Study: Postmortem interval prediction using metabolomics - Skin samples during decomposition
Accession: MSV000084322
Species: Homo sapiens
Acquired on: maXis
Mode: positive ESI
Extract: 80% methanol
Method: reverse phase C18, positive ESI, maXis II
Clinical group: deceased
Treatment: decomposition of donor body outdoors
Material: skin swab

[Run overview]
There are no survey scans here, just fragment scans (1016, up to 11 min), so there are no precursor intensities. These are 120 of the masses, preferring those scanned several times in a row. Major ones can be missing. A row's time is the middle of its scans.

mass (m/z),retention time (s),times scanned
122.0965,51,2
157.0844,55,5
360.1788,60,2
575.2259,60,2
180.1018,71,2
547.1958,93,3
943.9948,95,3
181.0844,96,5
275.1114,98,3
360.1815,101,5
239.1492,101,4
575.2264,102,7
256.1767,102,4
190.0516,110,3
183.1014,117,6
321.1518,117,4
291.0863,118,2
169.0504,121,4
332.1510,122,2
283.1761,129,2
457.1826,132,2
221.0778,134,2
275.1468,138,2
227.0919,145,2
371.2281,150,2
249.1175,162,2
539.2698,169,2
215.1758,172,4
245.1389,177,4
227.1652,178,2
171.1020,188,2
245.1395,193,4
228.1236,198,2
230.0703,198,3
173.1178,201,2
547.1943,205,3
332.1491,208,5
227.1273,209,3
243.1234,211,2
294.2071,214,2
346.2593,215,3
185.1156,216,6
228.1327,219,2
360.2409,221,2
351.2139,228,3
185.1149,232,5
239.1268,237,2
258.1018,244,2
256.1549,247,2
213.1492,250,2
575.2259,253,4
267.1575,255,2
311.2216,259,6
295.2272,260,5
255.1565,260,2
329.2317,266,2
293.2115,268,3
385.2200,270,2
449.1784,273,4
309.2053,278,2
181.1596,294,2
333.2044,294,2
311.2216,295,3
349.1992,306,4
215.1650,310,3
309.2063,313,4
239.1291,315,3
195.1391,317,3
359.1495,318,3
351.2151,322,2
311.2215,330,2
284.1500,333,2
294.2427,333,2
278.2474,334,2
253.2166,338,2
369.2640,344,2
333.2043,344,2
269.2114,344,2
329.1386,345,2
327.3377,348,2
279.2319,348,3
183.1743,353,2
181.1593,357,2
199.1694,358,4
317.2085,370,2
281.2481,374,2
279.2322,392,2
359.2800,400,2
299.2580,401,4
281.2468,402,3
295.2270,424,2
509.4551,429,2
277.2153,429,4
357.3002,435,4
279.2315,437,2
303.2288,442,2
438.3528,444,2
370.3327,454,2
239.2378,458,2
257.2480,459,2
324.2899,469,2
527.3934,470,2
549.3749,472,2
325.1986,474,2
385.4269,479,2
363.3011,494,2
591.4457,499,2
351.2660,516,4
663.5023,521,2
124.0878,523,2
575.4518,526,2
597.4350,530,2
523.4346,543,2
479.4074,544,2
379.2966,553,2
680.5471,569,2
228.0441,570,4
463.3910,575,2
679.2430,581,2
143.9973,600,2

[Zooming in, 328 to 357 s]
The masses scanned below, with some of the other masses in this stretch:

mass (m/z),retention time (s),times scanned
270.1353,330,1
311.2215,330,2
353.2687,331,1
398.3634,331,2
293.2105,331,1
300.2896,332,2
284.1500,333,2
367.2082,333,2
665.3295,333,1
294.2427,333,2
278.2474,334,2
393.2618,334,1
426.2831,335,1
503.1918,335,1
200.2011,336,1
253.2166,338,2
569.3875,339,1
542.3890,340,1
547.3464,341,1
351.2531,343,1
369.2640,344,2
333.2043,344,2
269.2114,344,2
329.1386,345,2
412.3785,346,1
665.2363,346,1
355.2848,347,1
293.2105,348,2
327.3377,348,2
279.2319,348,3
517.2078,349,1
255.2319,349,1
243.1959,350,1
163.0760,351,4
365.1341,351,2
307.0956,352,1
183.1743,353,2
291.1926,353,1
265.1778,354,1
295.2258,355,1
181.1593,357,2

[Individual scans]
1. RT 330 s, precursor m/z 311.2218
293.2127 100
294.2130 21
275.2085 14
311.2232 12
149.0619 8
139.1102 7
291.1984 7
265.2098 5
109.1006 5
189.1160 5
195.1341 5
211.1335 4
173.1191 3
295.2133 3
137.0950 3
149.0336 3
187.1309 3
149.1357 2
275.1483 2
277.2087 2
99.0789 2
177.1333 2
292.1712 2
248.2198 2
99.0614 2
C18H31O4+; most likely C18H30O4 as [M+H]+. No structure assigned. (p = 0.79).
Candidates for C18H30O4 [M+H]+, with the chance of each:
  Plymuthipyranone B, CCCCCCCCCC1CC(=O)C(=C(O)CCC)C(=O)O1 0.13
  3-(1-hydroxyoctylidene)-6-pentyloxane-2,4-dione, CCCCCCCC(O)=C1C(=O)CC(CCCCC)OC1=O 0.04
  other 0.83
Assigned peaks:
  311.2232: C18H31O4+ (precursor)
  293.2127: C18H29O3+ (loss of H2O)
  211.1335: C12H19O3+ (loss of C6H12O)
  139.1102: C9H15O+ (loss of C9H16O3)
  109.1006: C8H13+

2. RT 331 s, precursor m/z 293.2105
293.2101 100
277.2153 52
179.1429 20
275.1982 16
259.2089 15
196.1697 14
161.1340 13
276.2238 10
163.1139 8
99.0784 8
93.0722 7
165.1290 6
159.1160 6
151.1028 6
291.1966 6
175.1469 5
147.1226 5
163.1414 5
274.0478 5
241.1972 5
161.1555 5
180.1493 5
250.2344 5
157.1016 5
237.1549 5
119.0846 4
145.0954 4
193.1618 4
Ion formula probably C18H29O3+.

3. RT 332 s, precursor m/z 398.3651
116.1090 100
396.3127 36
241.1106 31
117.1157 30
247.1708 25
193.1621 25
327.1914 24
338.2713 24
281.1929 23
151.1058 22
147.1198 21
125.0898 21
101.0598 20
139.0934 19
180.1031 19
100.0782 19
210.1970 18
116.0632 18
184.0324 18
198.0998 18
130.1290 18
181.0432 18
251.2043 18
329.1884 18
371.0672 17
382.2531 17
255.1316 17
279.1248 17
Ion formula probably C24H48NO3+. A better scan would help confirm this.

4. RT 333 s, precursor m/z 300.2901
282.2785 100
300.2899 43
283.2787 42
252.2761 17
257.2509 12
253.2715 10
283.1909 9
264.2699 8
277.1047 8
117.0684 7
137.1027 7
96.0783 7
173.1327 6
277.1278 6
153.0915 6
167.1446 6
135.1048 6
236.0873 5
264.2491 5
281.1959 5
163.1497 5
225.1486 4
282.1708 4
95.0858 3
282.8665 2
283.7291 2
C18H38NO2+; most likely C18H37NO2 as [M+H]+. No structure assigned. (p = 0.90).
Assigned peaks:
  300.2899: C18H38NO2+ (precursor)
  282.2785: C18H36NO+ (loss of H2O)
  264.2699: C18H34N+ (loss of 2 H2O)
  163.1497: C12H19+

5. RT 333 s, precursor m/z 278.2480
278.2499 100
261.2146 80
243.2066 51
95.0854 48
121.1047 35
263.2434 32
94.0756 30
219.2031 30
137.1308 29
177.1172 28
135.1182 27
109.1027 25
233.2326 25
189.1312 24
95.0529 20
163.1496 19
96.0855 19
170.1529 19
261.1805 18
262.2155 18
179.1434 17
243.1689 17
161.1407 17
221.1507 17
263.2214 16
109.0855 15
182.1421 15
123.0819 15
Composition C18H32NO+; not identified further. A better scan would help confirm this. Much of the strong signal is not assigned to this ion.

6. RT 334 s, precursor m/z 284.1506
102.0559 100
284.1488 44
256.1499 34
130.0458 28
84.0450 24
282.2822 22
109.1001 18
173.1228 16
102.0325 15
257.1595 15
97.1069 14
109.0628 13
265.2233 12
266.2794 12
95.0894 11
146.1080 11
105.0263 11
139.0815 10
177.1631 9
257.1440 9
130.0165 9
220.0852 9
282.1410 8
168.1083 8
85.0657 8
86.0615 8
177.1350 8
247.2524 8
Low-mass fragments fit 102.0559 C4H8NO2+, 86.0615 C4H8NO+, 84.0450 C4H6NO+. Possible markers: 84.0450 (glutamate or glutamine fragment). Formula: undetermined. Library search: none.

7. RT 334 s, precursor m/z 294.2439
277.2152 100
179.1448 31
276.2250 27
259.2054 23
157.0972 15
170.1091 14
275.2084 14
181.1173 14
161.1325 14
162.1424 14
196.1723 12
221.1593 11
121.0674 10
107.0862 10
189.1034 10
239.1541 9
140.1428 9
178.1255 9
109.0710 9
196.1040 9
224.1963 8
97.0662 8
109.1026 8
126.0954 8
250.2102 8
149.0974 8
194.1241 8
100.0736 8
Ion formula probably C18H32NO2+. (p = 0.81).
Assigned peaks:
  277.2152: C18H29O2+ (loss of NH3)
  259.2054: C18H27O+ (loss of H2O + NH3)
  179.1448: C12H19O+ (loss of C6H13NO)
  161.1325: C12H17+ (loss of C6H15NO2)
  149.0974: C10H13O+ (loss of C8H19NO)
  140.1428: C9H18N+ (loss of C9H14O2)
  109.1026: C8H13+ (loss of C10H19NO2)
  107.0862: C8H11+ (loss of C10H21NO2)
  97.0662: C6H9O+ (loss of C12H23NO)

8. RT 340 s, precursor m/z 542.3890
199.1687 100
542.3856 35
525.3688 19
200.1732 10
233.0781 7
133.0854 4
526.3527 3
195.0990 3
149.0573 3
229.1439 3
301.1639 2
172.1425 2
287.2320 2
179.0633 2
C26H56NO10+; most likely C26H52O10 as [M+NH4]+. No structure assigned. (p = 0.94). Likely class: Fatty Acyls.
Candidates for C26H52O10 [M+NH4]+, with the chance of each:
  CCCCCCCCCC(=O)OCCOCCOCCOCCOCCOCCOCCOCCO 0.46
  other 0.54
Assigned peaks:
  542.3856: C26H56NO10+ (precursor)
  525.3688: C26H53O10+ (loss of NH3)
  199.1687: C12H23O2+

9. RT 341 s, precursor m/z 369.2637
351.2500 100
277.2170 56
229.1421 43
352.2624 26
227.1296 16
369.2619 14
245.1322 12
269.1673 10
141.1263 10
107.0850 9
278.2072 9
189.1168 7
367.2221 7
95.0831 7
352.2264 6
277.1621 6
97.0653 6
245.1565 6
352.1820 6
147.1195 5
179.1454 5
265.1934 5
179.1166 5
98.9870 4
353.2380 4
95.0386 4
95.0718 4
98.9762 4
Ion formula probably C21H37O5+. (p = 0.57).
Assigned peaks:
  369.2619: C21H37O5+ (precursor)
  351.2500: C21H35O4+ (loss of H2O)
  277.2170: C18H29O2+ (loss of C3H8O3)
  265.1934: C20H25+
  229.1421: C12H21O4+ (loss of C9H16O)
  227.1296: C12H19O4+ (loss of C9H18O)
  141.1263: C9H17O+
  107.0850: C8H11+
  97.0653: C6H9O+

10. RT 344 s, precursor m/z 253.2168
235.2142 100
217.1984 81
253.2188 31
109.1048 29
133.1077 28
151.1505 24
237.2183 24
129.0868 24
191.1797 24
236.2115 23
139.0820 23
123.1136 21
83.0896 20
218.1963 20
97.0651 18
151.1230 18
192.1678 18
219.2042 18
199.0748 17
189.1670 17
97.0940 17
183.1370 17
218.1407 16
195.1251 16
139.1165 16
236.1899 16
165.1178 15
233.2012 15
Ion formula probably C16H29O2+. A better scan would help confirm this. Much of the strong signal is not assigned to this ion.

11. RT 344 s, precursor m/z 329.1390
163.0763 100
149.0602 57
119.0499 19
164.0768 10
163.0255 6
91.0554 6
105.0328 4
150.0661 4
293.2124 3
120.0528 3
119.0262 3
[M+H]+ of C19H20O5; best candidate, uncertain: 2-(2-benzoyloxyethoxy)ethyl 4-methylbenzoate, Cc1ccc(C(=O)OCCOCCOC(=O)c2ccccc2)cc1. (p = 0.60). Likely class: Benzene and substituted derivatives.
Candidates for C19H20O5 [M+H]+, with the chance of each:
  2-(2-benzoyloxyethoxy)ethyl 4-methylbenzoate, Cc1ccc(C(=O)OCCOCCOC(=O)c2ccccc2)cc1 0.60
  other 0.40
Assigned peaks:
  163.0763: C10H11O2+ (loss of C9H10O3)
  149.0602: C9H9O2+ (loss of C10H12O3)
  119.0499: C8H7O+
  105.0328: C7H5O+
  91.0554: C7H7+

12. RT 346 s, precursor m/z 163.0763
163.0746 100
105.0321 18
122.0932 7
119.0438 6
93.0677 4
C10H11O2+; most likely C10H10O2 as [M+H]+. No structure assigned. A better scan would help confirm this. (p = 0.79).
Candidates for C10H10O2 [M+H]+, with the chance of each:
  Allyl benzoate, C=CCOC(=O)c1ccccc1 0.28
  Benzoylacetone, CC(=O)CC(=O)c1ccccc1 0.09
  1-(7-methoxycyclohepta-1,3,4,6-tetraen-1-yl)ethanone, COC1=CC=C=CC=C1C(C)=O 0.09
  other 0.54
Assigned peaks:
  163.0746: C10H11O2+ (precursor)
  105.0321: C7H5O+ (loss of C3H6O)

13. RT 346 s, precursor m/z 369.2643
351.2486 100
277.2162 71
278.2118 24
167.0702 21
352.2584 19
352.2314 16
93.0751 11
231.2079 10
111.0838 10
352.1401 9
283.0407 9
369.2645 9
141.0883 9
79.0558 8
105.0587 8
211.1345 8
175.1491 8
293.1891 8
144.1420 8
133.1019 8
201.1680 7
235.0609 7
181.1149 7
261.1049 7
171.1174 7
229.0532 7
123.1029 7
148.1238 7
C21H37O5+; most likely C21H36O5 as [M+H]+. No structure assigned. A better scan would help confirm this. (p = 0.75).
Assigned peaks:
  369.2645: C21H37O5+ (precursor)
  277.2162: C18H29O2+ (loss of C3H8O3)
  211.1345: C12H19O3+ (loss of C9H18O2)
  175.1491: C13H19+ (loss of C8H18O5)
  171.1174: C13H15+
  167.0702: C9H11O3+
  133.1019: C10H13+
  79.0558: C6H7+

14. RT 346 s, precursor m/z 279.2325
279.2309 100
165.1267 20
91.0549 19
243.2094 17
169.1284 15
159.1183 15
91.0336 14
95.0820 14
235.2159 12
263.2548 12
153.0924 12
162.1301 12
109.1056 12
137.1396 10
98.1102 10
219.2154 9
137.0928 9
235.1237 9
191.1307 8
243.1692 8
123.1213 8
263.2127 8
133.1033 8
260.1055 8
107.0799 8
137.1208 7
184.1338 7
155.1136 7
Ion formula probably C18H31O2+.

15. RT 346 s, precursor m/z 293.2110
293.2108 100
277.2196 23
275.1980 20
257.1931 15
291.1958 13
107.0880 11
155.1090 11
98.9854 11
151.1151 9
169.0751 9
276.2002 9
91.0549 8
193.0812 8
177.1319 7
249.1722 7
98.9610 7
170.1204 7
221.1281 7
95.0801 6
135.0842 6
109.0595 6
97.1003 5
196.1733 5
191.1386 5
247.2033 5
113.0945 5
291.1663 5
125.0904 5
Ion formula probably C18H29O3+.

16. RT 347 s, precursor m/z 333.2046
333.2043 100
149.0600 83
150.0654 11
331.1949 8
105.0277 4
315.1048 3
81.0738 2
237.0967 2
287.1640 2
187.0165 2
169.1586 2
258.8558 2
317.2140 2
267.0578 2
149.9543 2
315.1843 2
Ion formula probably C20H29O4+. (p = 0.57).
Assigned peaks:
  333.2043: C20H29O4+ (precursor)
  149.0600: C9H9O2+ (loss of C11H20O2)

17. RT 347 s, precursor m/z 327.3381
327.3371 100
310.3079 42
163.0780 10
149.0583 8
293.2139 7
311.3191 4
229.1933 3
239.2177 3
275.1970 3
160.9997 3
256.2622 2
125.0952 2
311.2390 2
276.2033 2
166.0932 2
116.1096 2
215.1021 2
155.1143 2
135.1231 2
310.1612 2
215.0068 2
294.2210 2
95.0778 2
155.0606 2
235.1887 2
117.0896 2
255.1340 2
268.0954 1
C20H43N2O+; most likely C20H42N2O as [M+H]+. No structure assigned. (p = 0.71).
Candidates for C20H42N2O [M+H]+, with the chance of each:
  N-(2-aminoethyl)octadecanamide, CCCCCCCCCCCCCCCCCC(=O)NCCN 0.13
  4-amino-N-hexadecylbutanamide, CCCCCCCCCCCCCCCCNC(=O)CCCN 0.04
  other 0.83
Assigned peaks:
  327.3371: C20H43N2O+ (precursor)
  310.3079: C20H40NO+ (loss of NH3)
  256.2622: C16H34NO+ (loss of C4H9N)
  125.0952: C8H13O+

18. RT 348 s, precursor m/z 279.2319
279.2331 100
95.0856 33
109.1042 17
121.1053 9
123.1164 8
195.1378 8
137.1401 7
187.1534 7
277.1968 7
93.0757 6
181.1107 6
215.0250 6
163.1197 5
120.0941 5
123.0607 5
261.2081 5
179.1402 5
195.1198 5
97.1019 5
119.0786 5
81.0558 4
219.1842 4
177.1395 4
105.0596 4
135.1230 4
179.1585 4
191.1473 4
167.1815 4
Ion formula probably C18H31O2+.

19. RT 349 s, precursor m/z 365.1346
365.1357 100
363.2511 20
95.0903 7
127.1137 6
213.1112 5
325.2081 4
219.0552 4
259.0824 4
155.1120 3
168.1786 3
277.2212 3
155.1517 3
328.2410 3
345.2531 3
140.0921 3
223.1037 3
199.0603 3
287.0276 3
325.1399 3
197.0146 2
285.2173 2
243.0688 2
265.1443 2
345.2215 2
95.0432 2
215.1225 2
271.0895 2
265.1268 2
Composition C20H22NaO5+; not identified further. Another ion of the same compound would help confirm this.

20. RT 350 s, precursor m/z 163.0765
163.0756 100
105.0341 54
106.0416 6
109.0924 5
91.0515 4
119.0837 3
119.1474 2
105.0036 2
C10H11O2+; most likely C10H10O2 as [M+H]+. No structure assigned. A better scan would help confirm this. (p = 0.80).
Candidates for C10H10O2 [M+H]+, with the chance of each:
  Benzoylacetone, CC(=O)CC(=O)c1ccccc1 0.31
  Allyl benzoate, C=CCOC(=O)c1ccccc1 0.11
  1-(7-methoxycyclohepta-1,3,4,6-tetraen-1-yl)ethanone, COC1=CC=C=CC=C1C(C)=O 0.09
  other 0.49
Assigned peaks:
  163.0756: C10H11O2+ (precursor)
  105.0341: C7H5O+ (loss of C3H6O)

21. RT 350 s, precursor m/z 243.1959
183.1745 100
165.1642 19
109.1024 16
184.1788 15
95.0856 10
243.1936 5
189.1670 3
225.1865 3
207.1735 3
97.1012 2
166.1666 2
C14H27O3+; most likely C14H26O3 as [M+H]+. No structure assigned. (p = 0.71).
Assigned peaks:
  243.1936: C14H27O3+ (precursor)
  183.1745: C12H23O+ (loss of C2H4O2)
  165.1642: C12H21+ (loss of C2H6O3)
  109.1024: C8H13+ (loss of C6H14O3)
  95.0856: C7H11+ (loss of C7H16O3)

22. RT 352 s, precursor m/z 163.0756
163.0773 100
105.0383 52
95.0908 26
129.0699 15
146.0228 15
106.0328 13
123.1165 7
Ion formula probably C10H11O2+. A better scan would help confirm this.

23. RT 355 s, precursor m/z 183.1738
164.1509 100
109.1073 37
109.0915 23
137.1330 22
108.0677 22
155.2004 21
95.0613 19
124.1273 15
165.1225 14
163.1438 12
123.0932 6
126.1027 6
Composition C12H23O+; not identified further. A better scan would help confirm this. Much of the strong signal is not assigned to this ion.

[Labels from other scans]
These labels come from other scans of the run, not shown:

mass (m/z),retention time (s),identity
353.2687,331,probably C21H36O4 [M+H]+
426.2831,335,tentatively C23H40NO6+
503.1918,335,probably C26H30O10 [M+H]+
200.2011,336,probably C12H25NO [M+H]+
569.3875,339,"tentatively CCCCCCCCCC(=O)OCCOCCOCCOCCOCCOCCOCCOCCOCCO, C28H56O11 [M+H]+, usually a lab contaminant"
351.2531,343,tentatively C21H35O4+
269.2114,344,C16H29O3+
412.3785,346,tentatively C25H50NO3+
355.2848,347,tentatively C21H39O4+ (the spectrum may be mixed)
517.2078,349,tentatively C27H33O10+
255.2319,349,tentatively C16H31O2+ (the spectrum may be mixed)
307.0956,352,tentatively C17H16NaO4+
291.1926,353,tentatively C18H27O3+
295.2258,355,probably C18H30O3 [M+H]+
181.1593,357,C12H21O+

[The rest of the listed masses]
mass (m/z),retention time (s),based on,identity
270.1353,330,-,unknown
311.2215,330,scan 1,probably C18H30O4 [M+H]+
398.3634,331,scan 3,tentatively C24H48NO3+
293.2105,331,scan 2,tentatively C18H29O3+
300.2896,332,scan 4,probably C18H37NO2 [M+H]+
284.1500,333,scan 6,unknown
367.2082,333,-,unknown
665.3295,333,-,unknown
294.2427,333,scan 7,tentatively C18H32NO2+
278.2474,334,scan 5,probably C18H32NO+ (the spectrum may be mixed)
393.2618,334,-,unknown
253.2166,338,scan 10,tentatively C16H29O2+ (the spectrum may be mixed)
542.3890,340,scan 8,probably C26H52O10 [M+NH4]+
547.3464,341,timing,probably [M+Na]+ of the molecule that gives 542.3890 (C26H52O10)
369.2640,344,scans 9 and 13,probably C21H36O5 [M+H]+
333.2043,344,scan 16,tentatively C20H29O4+
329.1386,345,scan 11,"tentatively 2-(2-benzoyloxyethoxy)ethyl 4-methylbenzoate, C19H20O5 [M+H]+, usually a lab contaminant"
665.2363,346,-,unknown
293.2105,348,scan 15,tentatively C18H29O3+
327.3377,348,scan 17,probably C20H42N2O [M+H]+
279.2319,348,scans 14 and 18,tentatively C18H31O2+
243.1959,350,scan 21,probably C14H26O3 [M+H]+
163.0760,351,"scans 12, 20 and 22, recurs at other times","probably C10H10O2 [M+H]+ (perhaps background, or a peak's tail)"
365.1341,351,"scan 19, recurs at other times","probably C20H22NaO5+ (perhaps background, or a peak's tail)"
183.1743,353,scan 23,probably C12H23O+ (the spectrum may be mixed)
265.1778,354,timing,probably [M+Na]+ of the molecule that gives 243.1959 (C14H26O3)

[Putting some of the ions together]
- At 340 s, 2 masses probably come from one molecule, C26H52O10: 542.3890 [M+NH4]+ and 547.3464 [M+Na]+.
- At 350 s, 2 masses probably come from one molecule, C14H26O3: 243.1959 [M+H]+ and 265.1778 [M+Na]+.